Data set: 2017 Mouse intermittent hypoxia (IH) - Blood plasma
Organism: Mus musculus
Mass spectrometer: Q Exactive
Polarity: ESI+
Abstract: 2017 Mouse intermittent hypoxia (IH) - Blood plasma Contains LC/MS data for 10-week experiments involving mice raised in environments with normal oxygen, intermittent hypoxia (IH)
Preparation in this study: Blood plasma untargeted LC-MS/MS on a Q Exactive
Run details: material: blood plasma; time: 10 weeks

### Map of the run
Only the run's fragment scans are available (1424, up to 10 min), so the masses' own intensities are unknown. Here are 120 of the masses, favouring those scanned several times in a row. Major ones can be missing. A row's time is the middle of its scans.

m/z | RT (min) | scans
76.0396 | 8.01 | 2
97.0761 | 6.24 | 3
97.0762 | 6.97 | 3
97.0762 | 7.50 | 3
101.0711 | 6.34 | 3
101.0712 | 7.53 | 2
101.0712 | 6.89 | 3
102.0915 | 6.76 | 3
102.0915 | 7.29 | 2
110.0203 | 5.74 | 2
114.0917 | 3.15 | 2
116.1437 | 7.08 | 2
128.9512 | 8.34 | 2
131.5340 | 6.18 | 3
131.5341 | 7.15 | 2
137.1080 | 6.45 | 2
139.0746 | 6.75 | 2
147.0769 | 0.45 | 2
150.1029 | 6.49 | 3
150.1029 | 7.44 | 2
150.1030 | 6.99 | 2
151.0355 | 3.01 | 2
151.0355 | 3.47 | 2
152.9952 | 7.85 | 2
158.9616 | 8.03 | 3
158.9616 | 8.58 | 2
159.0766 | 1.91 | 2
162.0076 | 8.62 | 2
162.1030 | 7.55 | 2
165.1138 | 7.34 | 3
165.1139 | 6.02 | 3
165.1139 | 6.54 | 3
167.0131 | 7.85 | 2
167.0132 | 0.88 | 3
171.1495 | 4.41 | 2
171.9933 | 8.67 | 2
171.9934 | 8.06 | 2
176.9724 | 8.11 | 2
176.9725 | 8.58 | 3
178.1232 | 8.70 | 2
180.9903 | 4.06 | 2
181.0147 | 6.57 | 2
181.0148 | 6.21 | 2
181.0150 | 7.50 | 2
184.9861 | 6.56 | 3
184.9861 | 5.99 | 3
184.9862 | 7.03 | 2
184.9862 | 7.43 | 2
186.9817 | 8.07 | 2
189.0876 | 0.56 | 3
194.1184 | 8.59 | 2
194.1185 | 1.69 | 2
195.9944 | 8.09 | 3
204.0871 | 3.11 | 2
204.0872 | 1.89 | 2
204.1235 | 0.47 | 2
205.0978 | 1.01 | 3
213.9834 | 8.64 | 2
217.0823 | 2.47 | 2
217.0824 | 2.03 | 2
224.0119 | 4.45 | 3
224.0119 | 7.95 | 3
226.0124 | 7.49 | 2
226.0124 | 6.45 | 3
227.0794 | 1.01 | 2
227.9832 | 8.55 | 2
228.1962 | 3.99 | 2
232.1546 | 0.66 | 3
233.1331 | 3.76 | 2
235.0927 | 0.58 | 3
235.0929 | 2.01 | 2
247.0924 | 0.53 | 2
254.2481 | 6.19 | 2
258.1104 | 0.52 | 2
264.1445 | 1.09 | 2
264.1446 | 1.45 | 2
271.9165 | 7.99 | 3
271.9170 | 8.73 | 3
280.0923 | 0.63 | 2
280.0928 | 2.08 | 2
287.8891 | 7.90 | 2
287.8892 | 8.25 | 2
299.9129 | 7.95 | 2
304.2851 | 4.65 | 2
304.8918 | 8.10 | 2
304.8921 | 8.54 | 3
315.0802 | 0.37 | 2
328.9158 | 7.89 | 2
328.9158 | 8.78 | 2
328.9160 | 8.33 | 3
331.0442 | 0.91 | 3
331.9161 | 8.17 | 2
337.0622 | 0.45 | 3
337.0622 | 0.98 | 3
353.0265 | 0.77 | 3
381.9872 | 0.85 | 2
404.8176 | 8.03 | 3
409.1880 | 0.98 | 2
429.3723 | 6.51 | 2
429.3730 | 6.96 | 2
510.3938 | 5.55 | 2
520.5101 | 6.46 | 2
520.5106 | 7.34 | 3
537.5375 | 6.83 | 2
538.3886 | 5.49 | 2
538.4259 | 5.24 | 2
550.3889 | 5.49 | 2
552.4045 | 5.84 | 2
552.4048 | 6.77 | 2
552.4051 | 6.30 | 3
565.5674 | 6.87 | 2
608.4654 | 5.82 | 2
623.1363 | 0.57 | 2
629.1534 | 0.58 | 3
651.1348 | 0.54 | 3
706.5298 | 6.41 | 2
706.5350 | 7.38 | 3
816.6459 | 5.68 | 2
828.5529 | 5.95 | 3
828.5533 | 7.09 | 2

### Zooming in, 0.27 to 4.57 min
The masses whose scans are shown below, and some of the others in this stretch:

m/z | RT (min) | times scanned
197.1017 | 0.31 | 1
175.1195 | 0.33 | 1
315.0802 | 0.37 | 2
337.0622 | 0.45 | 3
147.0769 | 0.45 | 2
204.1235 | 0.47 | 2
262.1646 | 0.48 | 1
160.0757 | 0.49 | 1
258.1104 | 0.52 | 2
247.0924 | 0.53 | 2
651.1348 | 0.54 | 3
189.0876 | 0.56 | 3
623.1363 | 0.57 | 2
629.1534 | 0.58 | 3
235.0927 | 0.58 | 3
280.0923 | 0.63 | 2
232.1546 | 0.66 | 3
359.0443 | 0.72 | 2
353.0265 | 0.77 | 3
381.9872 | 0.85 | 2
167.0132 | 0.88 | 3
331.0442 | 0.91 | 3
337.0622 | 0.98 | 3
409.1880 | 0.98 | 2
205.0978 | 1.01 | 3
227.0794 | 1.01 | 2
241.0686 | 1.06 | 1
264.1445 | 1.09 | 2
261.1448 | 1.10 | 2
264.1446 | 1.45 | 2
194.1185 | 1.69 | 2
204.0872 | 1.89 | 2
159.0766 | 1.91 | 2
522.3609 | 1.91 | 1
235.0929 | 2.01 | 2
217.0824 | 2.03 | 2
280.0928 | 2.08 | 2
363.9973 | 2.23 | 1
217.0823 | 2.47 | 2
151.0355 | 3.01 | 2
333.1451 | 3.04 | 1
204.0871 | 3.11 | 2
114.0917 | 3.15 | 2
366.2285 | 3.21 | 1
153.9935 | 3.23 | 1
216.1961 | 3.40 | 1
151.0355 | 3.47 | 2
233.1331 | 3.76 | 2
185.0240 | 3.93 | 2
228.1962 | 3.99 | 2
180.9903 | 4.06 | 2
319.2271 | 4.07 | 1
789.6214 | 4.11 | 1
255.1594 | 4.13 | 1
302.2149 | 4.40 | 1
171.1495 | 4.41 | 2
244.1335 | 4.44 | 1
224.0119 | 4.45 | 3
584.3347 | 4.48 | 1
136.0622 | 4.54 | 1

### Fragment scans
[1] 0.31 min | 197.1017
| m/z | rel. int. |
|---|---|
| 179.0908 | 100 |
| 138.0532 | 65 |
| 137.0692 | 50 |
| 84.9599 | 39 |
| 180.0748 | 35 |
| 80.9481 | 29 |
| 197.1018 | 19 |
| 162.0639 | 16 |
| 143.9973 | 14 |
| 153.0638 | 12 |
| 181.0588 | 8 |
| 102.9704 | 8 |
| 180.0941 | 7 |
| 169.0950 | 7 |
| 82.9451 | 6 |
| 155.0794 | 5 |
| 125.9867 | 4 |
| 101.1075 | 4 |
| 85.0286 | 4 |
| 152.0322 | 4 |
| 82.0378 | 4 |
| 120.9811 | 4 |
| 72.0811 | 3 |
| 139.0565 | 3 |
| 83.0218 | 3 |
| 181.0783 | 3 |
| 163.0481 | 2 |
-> C6H14N4O2, [M+Na]+: Arginine or an isomer (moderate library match). N=C(N)NCCCC(N)C(=O)O. Compound class: Organic acids and derivatives / Carboxylic acids and derivatives.
Peak formulas, by exact mass: 197.1018: precursor; 180.0748: C6H11N3NaO2+ (loss of NH3); 179.0908: C6H12N4NaO+ (loss of H2O); 155.0794: C5H12N2NaO2+ (loss of CH2N2); 138.0532: C5H9NNaO2+ (loss of CH5N3); 137.0692: C5H10N2NaO+ (loss of CH4N2O)

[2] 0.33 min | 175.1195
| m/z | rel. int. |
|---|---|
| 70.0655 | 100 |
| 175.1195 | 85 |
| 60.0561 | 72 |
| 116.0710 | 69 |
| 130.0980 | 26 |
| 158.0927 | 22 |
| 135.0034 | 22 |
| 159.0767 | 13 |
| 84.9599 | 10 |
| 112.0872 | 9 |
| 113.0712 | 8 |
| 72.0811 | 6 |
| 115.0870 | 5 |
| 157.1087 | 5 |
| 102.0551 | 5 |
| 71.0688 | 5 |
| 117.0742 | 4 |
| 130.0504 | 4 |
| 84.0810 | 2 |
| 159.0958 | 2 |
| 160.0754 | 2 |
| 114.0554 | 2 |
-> Appears at about the same time as scan 1, and together they fit one molecule, C6H14N4O2, as [M+Na]+ there and [M+H]+ here. [M+H]+ of Arginine (C6H14N4O2); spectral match. N=C(N)NCCCC(N)C(=O)O. Class: Organic acids and derivatives > Carboxylic acids and derivatives.
Peak formulas, by exact mass: 175.1195: precursor; 158.0927: C6H12N3O2+ (loss of NH3); 157.1087: C6H13N4O+ (loss of H2O); 130.0980: C5H12N3O+ (loss of CH3NO); 116.0710: C5H10NO2+ (piece *CCCC(N)C(=O)O); 115.0870: C5H11N2O+ (loss of CH4N2O); 113.0712: C5H9N2O+ (loss of CH6N2O); 112.0872: C5H10N3+ (loss of CH5NO2); 72.0811: C4H10N+; 70.0655: C4H8N+

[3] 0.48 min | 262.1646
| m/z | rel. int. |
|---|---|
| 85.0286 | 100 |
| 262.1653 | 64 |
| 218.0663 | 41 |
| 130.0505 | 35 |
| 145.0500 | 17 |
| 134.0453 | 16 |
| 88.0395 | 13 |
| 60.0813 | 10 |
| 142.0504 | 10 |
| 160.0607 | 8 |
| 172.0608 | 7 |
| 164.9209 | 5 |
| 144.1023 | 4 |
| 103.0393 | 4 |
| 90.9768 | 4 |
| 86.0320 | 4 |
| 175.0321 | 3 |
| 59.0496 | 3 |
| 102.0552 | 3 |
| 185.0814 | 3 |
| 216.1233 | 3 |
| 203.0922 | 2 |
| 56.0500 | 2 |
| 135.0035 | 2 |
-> acylcarnitine; CAR 5:0;O; C12H23NO5; [M+H]+.
Peak formulas, by exact mass: 262.1653: precursor; 160.0607: C6H10NO4+; 145.0500: C6H9O4+; 144.1023: C7H14NO2+; 142.0504: C6H8NO3+; 134.0453: C4H8NO4+; 130.0505: C5H8NO3+; 103.0393: C4H7O3+; 88.0395: C3H6NO2+; 85.0286: C4H5O2+; 60.0813: C3H10N+

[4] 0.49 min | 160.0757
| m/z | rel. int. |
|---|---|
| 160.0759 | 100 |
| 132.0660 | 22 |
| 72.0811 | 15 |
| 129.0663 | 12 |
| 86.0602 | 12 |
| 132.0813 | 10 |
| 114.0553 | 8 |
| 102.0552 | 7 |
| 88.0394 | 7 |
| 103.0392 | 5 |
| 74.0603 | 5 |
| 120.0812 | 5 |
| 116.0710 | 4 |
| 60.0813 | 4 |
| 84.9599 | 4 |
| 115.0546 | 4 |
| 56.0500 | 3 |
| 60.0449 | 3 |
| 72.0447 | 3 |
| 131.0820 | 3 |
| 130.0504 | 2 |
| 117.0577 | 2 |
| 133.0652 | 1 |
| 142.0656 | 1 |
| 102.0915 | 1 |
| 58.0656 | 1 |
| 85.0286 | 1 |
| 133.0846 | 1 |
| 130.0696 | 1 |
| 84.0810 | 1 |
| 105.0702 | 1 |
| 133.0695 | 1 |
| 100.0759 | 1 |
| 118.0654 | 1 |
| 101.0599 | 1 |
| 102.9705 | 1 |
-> Best ion formula, uncertain: C10H10NO+.

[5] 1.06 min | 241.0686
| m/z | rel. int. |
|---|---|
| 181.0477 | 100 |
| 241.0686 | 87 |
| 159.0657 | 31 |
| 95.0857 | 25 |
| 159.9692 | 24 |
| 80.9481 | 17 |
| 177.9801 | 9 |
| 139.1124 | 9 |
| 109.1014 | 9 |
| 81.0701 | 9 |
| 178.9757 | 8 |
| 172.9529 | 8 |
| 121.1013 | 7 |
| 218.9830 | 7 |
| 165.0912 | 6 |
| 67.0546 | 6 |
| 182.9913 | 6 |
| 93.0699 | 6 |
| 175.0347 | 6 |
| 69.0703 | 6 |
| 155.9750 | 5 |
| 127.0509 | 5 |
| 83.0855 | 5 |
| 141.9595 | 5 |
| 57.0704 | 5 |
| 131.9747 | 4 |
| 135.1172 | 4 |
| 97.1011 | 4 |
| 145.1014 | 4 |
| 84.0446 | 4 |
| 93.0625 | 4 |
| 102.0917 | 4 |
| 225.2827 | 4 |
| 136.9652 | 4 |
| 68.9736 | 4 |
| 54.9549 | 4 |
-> Likely formula C9H14O6 ([M+Na]+, ion C9H14NaO6+).
Peak formulas, by exact mass: 241.0686: precursor; 182.9913: C5H4NaO6+ (loss of C4H10); 181.0477: C7H10NaO4+ (loss of C2H4O2); 159.0657: C7H11O4+ (loss of C2H3NaO2); 95.0857: C7H11+; 93.0699: C7H9+; 83.0855: C6H11+; 81.0701: C6H9+; 69.0703: C5H9+; 67.0546: C5H7+; 57.0704: C4H9+
Candidates for C9H14O6 [M+Na]+, with the chance of each: triacetin, CC(=O)OCC(COC(C)=O)OC(C)=O: 38%; not listed: 62%

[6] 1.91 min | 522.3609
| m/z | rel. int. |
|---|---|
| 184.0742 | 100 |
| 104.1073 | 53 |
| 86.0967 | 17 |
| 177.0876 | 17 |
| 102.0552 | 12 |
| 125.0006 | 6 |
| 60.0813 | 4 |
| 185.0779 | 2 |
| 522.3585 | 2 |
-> Fragments with one fitting formula: 104.1073 C5H14NO+, 102.0552 C4H8NO2+, 86.0967 C5H12N+. Commonly read as 104.1073 (choline), though other structures fit.

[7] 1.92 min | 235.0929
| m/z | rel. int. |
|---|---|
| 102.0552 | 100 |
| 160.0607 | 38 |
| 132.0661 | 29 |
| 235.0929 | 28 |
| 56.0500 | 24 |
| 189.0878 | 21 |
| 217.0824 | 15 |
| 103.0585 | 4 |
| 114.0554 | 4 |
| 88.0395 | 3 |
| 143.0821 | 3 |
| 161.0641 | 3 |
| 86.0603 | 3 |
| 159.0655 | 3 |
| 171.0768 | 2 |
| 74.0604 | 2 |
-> [M+H]+ of C8H14N2O6; a weak lead is Ethylenediaminetriacetic acid, O=C(O)CNCCN(CC(=O)O)CC(=O)O or something close to it. Class: Carboxylic acids and derivatives.
Peak formulas, by exact mass: 235.0929: precursor; 217.0824: C8H13N2O5+ (loss of H2O); 189.0878: C7H13N2O4+ (loss of CH2O2); 160.0607: C6H10NO4+ (loss of C2H5NO2); 132.0661: C5H10NO3+; 102.0552: C4H8NO2+; 56.0500: C3H6N+
Candidates for C8H14N2O6 [M+H]+, with the chance of each: Ethylenediaminetriacetic acid, O=C(O)CNCCN(CC(=O)O)CC(=O)O: 41%; not listed: 59%

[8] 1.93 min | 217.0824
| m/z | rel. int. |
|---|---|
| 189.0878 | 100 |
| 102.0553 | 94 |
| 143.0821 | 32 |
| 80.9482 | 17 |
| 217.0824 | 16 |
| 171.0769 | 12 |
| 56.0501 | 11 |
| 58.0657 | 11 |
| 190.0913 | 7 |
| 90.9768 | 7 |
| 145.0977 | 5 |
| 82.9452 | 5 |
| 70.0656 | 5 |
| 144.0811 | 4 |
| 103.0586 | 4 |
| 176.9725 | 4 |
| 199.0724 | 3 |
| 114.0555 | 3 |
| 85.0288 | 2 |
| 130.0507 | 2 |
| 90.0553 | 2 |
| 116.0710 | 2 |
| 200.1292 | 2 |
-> Comes out with scan 7, and together they fit one molecule, C8H14N2O6, as [M+H]+ there and [M+H-H2O]+ here. So this ion is probably C8H13N2O5+.
Peak formulas, by exact mass: 217.0824: precursor; 189.0878: C7H13N2O4+ (loss of CO); 171.0769: C7H11N2O3+ (loss of CH2O2); 145.0977: C6H13N2O2+ (loss of C2O3); 143.0821: C6H11N2O2+ (loss of C2H2O3); 102.0553: C4H8NO2+; 70.0656: C4H8N+; 58.0657: C3H8N+; 56.0501: C3H6N+

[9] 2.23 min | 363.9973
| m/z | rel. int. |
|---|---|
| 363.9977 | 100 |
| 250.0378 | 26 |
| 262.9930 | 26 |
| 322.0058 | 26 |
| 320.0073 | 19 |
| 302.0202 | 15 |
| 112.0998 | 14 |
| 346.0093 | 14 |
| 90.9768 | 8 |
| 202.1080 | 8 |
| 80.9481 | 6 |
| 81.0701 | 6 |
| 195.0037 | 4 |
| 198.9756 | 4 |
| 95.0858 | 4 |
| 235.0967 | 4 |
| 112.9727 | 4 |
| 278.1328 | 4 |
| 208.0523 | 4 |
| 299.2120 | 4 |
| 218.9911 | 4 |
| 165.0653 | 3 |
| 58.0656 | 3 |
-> Mass differences fit CO2 to 320.0073. Fragments with one fitting formula: 95.0858 C7H11+, 81.0701 C6H9+, 58.0656 C3H8N+.

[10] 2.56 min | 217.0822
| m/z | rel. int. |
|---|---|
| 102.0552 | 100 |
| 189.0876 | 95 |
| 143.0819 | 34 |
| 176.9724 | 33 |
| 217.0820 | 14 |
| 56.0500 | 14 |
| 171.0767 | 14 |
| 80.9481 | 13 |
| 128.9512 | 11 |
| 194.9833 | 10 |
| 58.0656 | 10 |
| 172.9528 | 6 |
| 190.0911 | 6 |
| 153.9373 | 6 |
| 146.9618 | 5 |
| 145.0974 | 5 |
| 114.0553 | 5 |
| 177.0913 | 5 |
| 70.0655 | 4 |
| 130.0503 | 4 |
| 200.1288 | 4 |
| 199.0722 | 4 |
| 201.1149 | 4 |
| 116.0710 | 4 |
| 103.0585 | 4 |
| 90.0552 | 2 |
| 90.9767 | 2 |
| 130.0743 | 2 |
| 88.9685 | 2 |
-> Likely formula C8H12N2O5 ([M+H]+, ion C8H13N2O5+). Class: Carboxylic acids and derivatives.
Peak formulas, by exact mass: 217.0820: precursor; 199.0722: C8H11N2O4+ (loss of H2O); 189.0876: C7H13N2O4+ (loss of CO); 171.0767: C7H11N2O3+ (loss of CH2O2); 145.0974: C6H13N2O2+ (loss of C2O3); 143.0819: C6H11N2O2+ (loss of C2H2O3); 130.0503: C5H8NO3+ (loss of C3H5NO2); 114.0553: C5H8NO2+; 102.0552: C4H8NO2+; 70.0655: C4H8N+; 58.0656: C3H8N+; 56.0500: C3H6N+
Candidates, with the chance of each: 2-[4-(carboxymethyl)-3-oxopiperazin-1-yl]acetic acid, O=C(O)CN1CCN(CC(=O)O)C(=O)C1 as [M+H]+: 19%; Ethylenediaminetriacetic acid, O=C(O)CNCCN(CC(=O)O)CC(=O)O as [M+H-H2O]+: 7%; not listed: 74%

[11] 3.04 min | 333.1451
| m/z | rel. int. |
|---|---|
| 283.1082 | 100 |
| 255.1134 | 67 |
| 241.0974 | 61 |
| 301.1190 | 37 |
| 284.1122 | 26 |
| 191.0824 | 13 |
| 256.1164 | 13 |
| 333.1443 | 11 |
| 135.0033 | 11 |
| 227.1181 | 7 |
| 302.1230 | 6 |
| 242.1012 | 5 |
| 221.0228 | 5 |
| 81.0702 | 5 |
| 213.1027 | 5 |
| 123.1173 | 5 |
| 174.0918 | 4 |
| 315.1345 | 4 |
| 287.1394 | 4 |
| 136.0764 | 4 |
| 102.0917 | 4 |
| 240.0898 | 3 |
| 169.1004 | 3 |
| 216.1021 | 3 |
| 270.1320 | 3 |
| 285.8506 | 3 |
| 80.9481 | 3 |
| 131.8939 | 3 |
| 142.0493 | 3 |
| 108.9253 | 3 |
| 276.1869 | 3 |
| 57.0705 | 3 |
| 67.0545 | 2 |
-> Likely formula C17H20N2O5 ([M+H]+, ion C17H21N2O5+).
Peak formulas, by exact mass: 333.1443: precursor; 315.1345: C17H19N2O4+ (loss of H2O); 301.1190: C16H17N2O4+ (loss of CH4O); 287.1394: C16H19N2O3+ (loss of CH2O2); 283.1082: C16H15N2O3+; 255.1134: C15H15N2O2+ (loss of C2H6O3); 241.0974: C14H13N2O2+ (loss of C3H8O3); 227.1181: C14H15N2O+; 213.1027: C13H13N2O+; 191.0824: C10H11N2O2+; 174.0918: C11H12NO+; 135.0033: C2H3N2O5+; 123.1173: C9H15+; 81.0702: C6H9+

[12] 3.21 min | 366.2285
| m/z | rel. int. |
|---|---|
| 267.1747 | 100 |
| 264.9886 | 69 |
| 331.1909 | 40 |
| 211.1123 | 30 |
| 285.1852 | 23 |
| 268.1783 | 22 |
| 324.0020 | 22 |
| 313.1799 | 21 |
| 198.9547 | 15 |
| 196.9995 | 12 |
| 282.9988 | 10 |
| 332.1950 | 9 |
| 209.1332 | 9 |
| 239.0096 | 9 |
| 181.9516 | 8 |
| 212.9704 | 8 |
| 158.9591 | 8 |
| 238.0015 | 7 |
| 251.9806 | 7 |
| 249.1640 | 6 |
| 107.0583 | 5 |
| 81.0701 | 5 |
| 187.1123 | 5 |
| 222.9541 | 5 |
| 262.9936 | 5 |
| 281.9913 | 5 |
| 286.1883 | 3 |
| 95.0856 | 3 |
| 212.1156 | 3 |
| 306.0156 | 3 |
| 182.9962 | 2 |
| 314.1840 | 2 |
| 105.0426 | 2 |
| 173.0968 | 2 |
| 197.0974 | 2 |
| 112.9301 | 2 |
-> Likely formula C20H28O5 ([M+NH4]+, ion C20H32NO5+).
Peak formulas, by exact mass: 331.1909: C20H27O4+ (loss of H2O + NH3); 313.1799: C20H25O3+ (loss of 2 H2O + NH3); 285.1852: C19H25O2+; 267.1747: C19H23O+; 249.1640: C19H21+; 187.1123: C13H15O+; 81.0701: C6H9+

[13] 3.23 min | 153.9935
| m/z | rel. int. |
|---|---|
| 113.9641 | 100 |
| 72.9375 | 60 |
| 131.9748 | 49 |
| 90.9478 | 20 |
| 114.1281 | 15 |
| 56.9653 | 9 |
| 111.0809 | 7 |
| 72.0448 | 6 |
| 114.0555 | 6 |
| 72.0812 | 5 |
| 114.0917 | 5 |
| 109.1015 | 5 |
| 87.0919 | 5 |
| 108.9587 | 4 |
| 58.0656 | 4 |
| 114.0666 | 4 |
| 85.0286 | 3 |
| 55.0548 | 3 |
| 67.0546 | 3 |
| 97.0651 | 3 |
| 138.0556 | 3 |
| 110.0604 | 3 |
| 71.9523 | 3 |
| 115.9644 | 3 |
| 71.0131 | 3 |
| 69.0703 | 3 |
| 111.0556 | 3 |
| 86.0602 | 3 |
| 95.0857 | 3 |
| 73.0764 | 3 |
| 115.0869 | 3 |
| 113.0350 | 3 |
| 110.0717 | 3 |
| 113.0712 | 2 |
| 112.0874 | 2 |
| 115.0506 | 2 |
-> Likely inorganic or metal-containing ion.

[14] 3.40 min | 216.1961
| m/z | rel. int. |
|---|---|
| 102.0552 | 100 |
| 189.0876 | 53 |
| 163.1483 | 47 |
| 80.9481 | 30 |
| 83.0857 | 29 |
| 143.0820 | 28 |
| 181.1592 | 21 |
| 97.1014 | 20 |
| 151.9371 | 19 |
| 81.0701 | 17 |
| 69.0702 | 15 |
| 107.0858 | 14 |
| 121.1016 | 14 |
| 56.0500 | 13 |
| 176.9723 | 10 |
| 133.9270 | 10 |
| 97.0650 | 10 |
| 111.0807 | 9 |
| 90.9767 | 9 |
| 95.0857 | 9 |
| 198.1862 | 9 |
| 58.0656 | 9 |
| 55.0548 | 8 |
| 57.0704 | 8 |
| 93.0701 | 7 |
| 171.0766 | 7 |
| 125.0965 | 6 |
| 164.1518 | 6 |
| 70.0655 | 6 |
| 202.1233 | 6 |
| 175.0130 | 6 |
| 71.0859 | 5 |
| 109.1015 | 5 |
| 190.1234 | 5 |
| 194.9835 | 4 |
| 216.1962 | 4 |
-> Composition C12H26NO2+; not identified further.
Peak formulas, by exact mass: 216.1962: precursor; 198.1862: C12H24NO+ (loss of H2O); 181.1592: C12H21O+ (loss of H2O + NH3); 163.1483: C12H19+ (loss of 2 H2O + NH3); 121.1016: C9H13+; 111.0807: C7H11O+; 109.1015: C8H13+; 107.0858: C8H11+; 97.1014: C7H13+; 97.0650: C6H9O+; 95.0857: C7H11+; 93.0701: C7H9+; 83.0857: C6H11+; 81.0701: C6H9+; 71.0859: C5H11+; 69.0702: C5H9+; 57.0704: C4H9+; 55.0548: C4H7+

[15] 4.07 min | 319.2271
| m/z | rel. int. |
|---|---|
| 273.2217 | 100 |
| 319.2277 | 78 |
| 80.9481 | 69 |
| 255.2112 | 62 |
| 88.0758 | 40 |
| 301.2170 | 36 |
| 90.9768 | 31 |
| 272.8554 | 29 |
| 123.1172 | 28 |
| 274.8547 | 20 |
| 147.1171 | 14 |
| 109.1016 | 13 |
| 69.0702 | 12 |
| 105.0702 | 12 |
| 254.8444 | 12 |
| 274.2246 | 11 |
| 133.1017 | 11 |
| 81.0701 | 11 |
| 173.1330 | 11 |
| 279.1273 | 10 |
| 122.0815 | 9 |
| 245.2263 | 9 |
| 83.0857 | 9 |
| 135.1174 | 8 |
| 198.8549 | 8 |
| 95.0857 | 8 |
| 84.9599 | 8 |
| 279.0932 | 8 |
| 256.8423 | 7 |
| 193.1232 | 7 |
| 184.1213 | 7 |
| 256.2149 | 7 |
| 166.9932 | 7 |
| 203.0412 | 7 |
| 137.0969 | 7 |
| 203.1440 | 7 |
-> Composition C20H31O3+; not identified further.
Peak formulas, by exact mass: 319.2277: precursor; 301.2170: C20H29O2+ (loss of H2O); 273.2217: C19H29O+ (loss of CH2O2); 255.2112: C19H27+ (loss of CH2O2 + H2O); 245.2263: C18H29+ (loss of C2H2O3); 203.1440: C14H19O+; 193.1232: C12H17O2+; 173.1330: C13H17+; 147.1171: C11H15+; 137.0969: C9H13O+; 135.1174: C10H15+; 133.1017: C10H13+; 123.1172: C9H15+; 109.1016: C8H13+; 105.0702: C8H9+; 95.0857: C7H11+; 83.0857: C6H11+; 81.0701: C6H9+; 69.0702: C5H9+

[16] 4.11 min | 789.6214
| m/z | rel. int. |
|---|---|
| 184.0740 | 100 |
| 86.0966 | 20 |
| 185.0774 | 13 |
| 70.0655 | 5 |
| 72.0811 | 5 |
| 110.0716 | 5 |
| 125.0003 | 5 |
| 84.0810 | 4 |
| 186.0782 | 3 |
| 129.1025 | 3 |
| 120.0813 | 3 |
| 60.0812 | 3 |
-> Fragments with one fitting formula: 86.0966 C5H12N+, 70.0655 C4H8N+.

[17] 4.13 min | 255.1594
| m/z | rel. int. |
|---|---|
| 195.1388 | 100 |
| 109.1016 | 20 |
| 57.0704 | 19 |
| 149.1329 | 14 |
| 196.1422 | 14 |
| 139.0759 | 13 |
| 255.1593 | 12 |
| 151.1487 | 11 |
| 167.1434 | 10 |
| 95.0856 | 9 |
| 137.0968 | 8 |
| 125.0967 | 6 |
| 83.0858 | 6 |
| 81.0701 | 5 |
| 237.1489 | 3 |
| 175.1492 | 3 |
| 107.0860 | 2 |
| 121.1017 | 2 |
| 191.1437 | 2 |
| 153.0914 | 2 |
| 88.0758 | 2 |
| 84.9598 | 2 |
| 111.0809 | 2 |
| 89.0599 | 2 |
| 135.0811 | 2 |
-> Composition C14H23O4+; not identified further.
Peak formulas, by exact mass: 255.1593: precursor; 195.1388: C12H19O2+ (loss of C2H4O2); 167.1434: C11H19O+ (loss of C3H4O3); 151.1487: C11H19+; 149.1329: C11H17+; 139.0759: C8H11O2+; 137.0968: C9H13O+; 125.0967: C8H13O+; 109.1016: C8H13+; 95.0856: C7H11+; 83.0858: C6H11+; 81.0701: C6H9+; 57.0704: C4H9+

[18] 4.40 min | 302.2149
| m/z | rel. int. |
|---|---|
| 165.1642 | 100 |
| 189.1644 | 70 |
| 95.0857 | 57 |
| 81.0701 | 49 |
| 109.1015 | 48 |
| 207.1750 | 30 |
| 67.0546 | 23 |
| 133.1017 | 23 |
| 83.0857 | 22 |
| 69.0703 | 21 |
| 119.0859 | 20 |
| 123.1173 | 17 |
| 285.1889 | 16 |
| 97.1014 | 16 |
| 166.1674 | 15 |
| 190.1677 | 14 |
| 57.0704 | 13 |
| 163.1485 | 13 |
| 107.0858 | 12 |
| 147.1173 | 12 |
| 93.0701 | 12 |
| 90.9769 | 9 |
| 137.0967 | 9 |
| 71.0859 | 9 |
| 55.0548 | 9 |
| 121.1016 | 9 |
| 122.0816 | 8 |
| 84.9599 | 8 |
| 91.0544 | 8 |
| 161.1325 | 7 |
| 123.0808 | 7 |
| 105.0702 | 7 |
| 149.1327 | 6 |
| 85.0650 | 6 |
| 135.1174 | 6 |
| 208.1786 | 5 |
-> Best ion formula, uncertain: C16H32NO2S+.
Peak formulas, by exact mass: 285.1889: C16H29O2S+ (loss of NH3); 207.1750: C14H23O+; 189.1644: C14H21+; 165.1642: C12H21+; 163.1485: C12H19+; 161.1325: C12H17+; 149.1327: C11H17+; 147.1173: C11H15+; 137.0967: C9H13O+; 135.1174: C10H15+; 133.1017: C10H13+; 123.1173: C9H15+; 123.0808: C8H11O+; 121.1016: C9H13+; 119.0859: C9H11+; 109.1015: C8H13+; 107.0858: C8H11+; 105.0702: C8H9+; 97.1014: C7H13+; 95.0857: C7H11+; 93.0701: C7H9+; 91.0544: C7H7+; 85.0650: C5H9O+; 83.0857: C6H11+; 81.0701: C6H9+; 71.0859: C5H11+; 69.0703: C5H9+; 67.0546: C5H7+; 57.0704: C4H9+; 55.0548: C4H7+

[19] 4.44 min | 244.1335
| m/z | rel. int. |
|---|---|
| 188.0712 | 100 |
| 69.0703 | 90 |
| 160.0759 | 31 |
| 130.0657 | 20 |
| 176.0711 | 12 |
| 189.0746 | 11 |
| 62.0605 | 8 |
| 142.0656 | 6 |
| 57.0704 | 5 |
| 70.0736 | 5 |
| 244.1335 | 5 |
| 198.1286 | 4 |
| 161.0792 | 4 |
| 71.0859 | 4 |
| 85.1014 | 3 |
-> Composition C15H18NO2+; not identified further. Class: Indoles and derivatives.
Peak formulas, by exact mass: 244.1335: precursor; 198.1286: C14H16N+ (loss of CH2O2); 188.0712: C11H10NO2+ (loss of C4H8); 176.0711: C10H10NO2+ (loss of C5H8); 160.0759: C10H10NO+ (loss of C5H8O); 142.0656: C10H8N+; 130.0657: C9H8N+; 69.0703: C5H9+; 62.0605: C2H8NO+; 57.0704: C4H9+

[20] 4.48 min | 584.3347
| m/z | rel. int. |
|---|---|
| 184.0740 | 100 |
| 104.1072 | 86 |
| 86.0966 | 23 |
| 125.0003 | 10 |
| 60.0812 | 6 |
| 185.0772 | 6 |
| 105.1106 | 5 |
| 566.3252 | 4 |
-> Tentatively the lipid LPC 22:6;O (C30H50NO8P, [M+H]+).
Peak formulas, by exact mass: 184.0740: C5H15NO4P+; 125.0003: C2H6O4P+; 104.1072: C5H14NO+; 86.0966: C5H12N+; 60.0812: C3H10N+

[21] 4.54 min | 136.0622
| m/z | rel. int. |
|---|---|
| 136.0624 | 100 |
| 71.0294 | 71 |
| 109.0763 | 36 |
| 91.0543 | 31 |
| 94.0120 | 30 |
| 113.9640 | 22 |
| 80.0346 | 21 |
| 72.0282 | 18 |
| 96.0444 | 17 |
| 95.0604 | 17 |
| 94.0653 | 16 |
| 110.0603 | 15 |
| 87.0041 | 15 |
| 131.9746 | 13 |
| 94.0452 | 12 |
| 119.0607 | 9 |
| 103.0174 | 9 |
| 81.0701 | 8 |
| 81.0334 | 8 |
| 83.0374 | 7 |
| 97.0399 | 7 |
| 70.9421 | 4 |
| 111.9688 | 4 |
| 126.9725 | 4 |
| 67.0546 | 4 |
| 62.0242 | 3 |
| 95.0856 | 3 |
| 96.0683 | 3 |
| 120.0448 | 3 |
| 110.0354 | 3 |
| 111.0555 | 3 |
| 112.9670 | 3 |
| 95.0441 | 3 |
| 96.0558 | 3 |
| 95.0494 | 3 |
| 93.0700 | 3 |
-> Best ion formula, uncertain: C5H6N5+.

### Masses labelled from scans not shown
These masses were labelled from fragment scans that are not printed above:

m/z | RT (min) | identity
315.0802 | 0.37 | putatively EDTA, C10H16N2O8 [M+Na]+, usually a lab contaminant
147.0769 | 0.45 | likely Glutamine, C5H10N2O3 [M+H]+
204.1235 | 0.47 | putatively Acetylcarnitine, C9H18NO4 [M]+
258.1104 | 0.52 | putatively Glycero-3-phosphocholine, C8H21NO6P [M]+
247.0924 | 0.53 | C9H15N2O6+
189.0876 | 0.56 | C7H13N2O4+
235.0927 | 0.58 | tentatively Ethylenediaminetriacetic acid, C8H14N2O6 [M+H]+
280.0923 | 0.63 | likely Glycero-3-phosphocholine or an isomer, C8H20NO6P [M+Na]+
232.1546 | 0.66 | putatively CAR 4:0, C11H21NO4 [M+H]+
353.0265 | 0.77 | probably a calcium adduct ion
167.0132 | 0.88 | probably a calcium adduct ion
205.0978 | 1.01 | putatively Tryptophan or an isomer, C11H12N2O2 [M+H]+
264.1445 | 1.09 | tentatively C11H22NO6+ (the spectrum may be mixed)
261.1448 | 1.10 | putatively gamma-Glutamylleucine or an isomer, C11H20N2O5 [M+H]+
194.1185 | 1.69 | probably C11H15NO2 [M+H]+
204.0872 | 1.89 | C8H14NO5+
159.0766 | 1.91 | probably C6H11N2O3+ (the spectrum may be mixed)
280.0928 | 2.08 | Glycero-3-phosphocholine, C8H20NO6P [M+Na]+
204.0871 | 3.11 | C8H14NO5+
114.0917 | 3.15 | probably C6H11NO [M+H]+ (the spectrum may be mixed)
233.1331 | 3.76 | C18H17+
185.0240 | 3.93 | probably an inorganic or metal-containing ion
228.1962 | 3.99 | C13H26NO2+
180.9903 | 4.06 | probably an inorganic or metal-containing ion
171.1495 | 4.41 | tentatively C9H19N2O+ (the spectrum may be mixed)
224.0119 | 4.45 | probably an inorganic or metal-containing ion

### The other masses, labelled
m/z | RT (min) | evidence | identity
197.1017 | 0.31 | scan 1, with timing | probably [M+Na]+ of the molecule that gives 175.1195 (putatively Arginine)
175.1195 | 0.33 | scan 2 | putatively Arginine, C6H14N4O2 [M+H]+
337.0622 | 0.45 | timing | probably [M+2Na-H]+ of the molecule that gives 315.0802 (putatively EDTA), usually a lab contaminant
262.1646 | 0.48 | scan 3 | CAR 5:0;O, C12H23NO5 [M+H]+
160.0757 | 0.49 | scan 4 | tentatively C10H10NO+
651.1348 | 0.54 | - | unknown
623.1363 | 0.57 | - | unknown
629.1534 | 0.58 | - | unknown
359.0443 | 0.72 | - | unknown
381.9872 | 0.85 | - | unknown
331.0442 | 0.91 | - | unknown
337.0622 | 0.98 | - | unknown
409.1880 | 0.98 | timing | probably [2M+H]+ of the molecule that gives 205.0978 (putatively Tryptophan or an isomer)
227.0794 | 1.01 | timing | probably [M+Na]+ of the molecule that gives 205.0978 (putatively Tryptophan or an isomer)
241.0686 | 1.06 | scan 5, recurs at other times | probably C9H14O6 [M+Na]+ (perhaps background, or a peak's tail)
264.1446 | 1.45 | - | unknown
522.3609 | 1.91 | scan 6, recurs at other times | unknown (perhaps background, or a peak's tail)
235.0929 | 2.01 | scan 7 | tentatively Ethylenediaminetriacetic acid or an isomer, C8H14N2O6 [M+H]+
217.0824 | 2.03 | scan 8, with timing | probably [M+H-H2O]+ of the molecule that gives 235.0929 (tentatively Ethylenediaminetriacetic acid or an isomer)
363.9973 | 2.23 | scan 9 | unknown
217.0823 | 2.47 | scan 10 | probably C8H12N2O5 [M+H]+
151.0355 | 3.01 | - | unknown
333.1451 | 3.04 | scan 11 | probably C17H20N2O5 [M+H]+
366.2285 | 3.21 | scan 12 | probably C20H28O5 [M+NH4]+
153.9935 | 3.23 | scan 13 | probably an inorganic or metal-containing ion
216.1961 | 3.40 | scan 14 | C12H26NO2+
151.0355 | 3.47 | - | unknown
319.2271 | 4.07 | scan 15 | C20H31O3+
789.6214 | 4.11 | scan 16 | unknown
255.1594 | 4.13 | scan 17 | C14H23O4+
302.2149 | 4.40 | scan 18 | tentatively C16H32NO2S+
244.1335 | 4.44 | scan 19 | C15H18NO2+
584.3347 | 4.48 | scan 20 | tentatively LPC 22:6;O, C30H50NO8P [M+H]+
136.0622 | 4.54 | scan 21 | tentatively C5H6N5+

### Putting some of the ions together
- At 0.33 min, 2 masses probably come from one molecule, putatively Arginine (C6H14N4O2): 175.1195 [M+H]+ and 197.1017 [M+Na]+.
- At 0.37 min, 2 masses probably come from one molecule, putatively EDTA (C10H16N2O8), usually a lab contaminant: 315.0802 [M+Na]+ and 337.0622 [M+2Na-H]+.
- At 1.01 min, 3 masses probably come from one molecule, putatively Tryptophan or an isomer (C11H12N2O2): 205.0978 [M+H]+, 227.0794 [M+Na]+ and 409.1880 [2M+H]+.
- At 2.01 min, 2 masses probably come from one molecule, tentatively Ethylenediaminetriacetic acid or an isomer (C8H14N2O6): 235.0929 [M+H]+ and 217.0824 [M+H-H2O]+.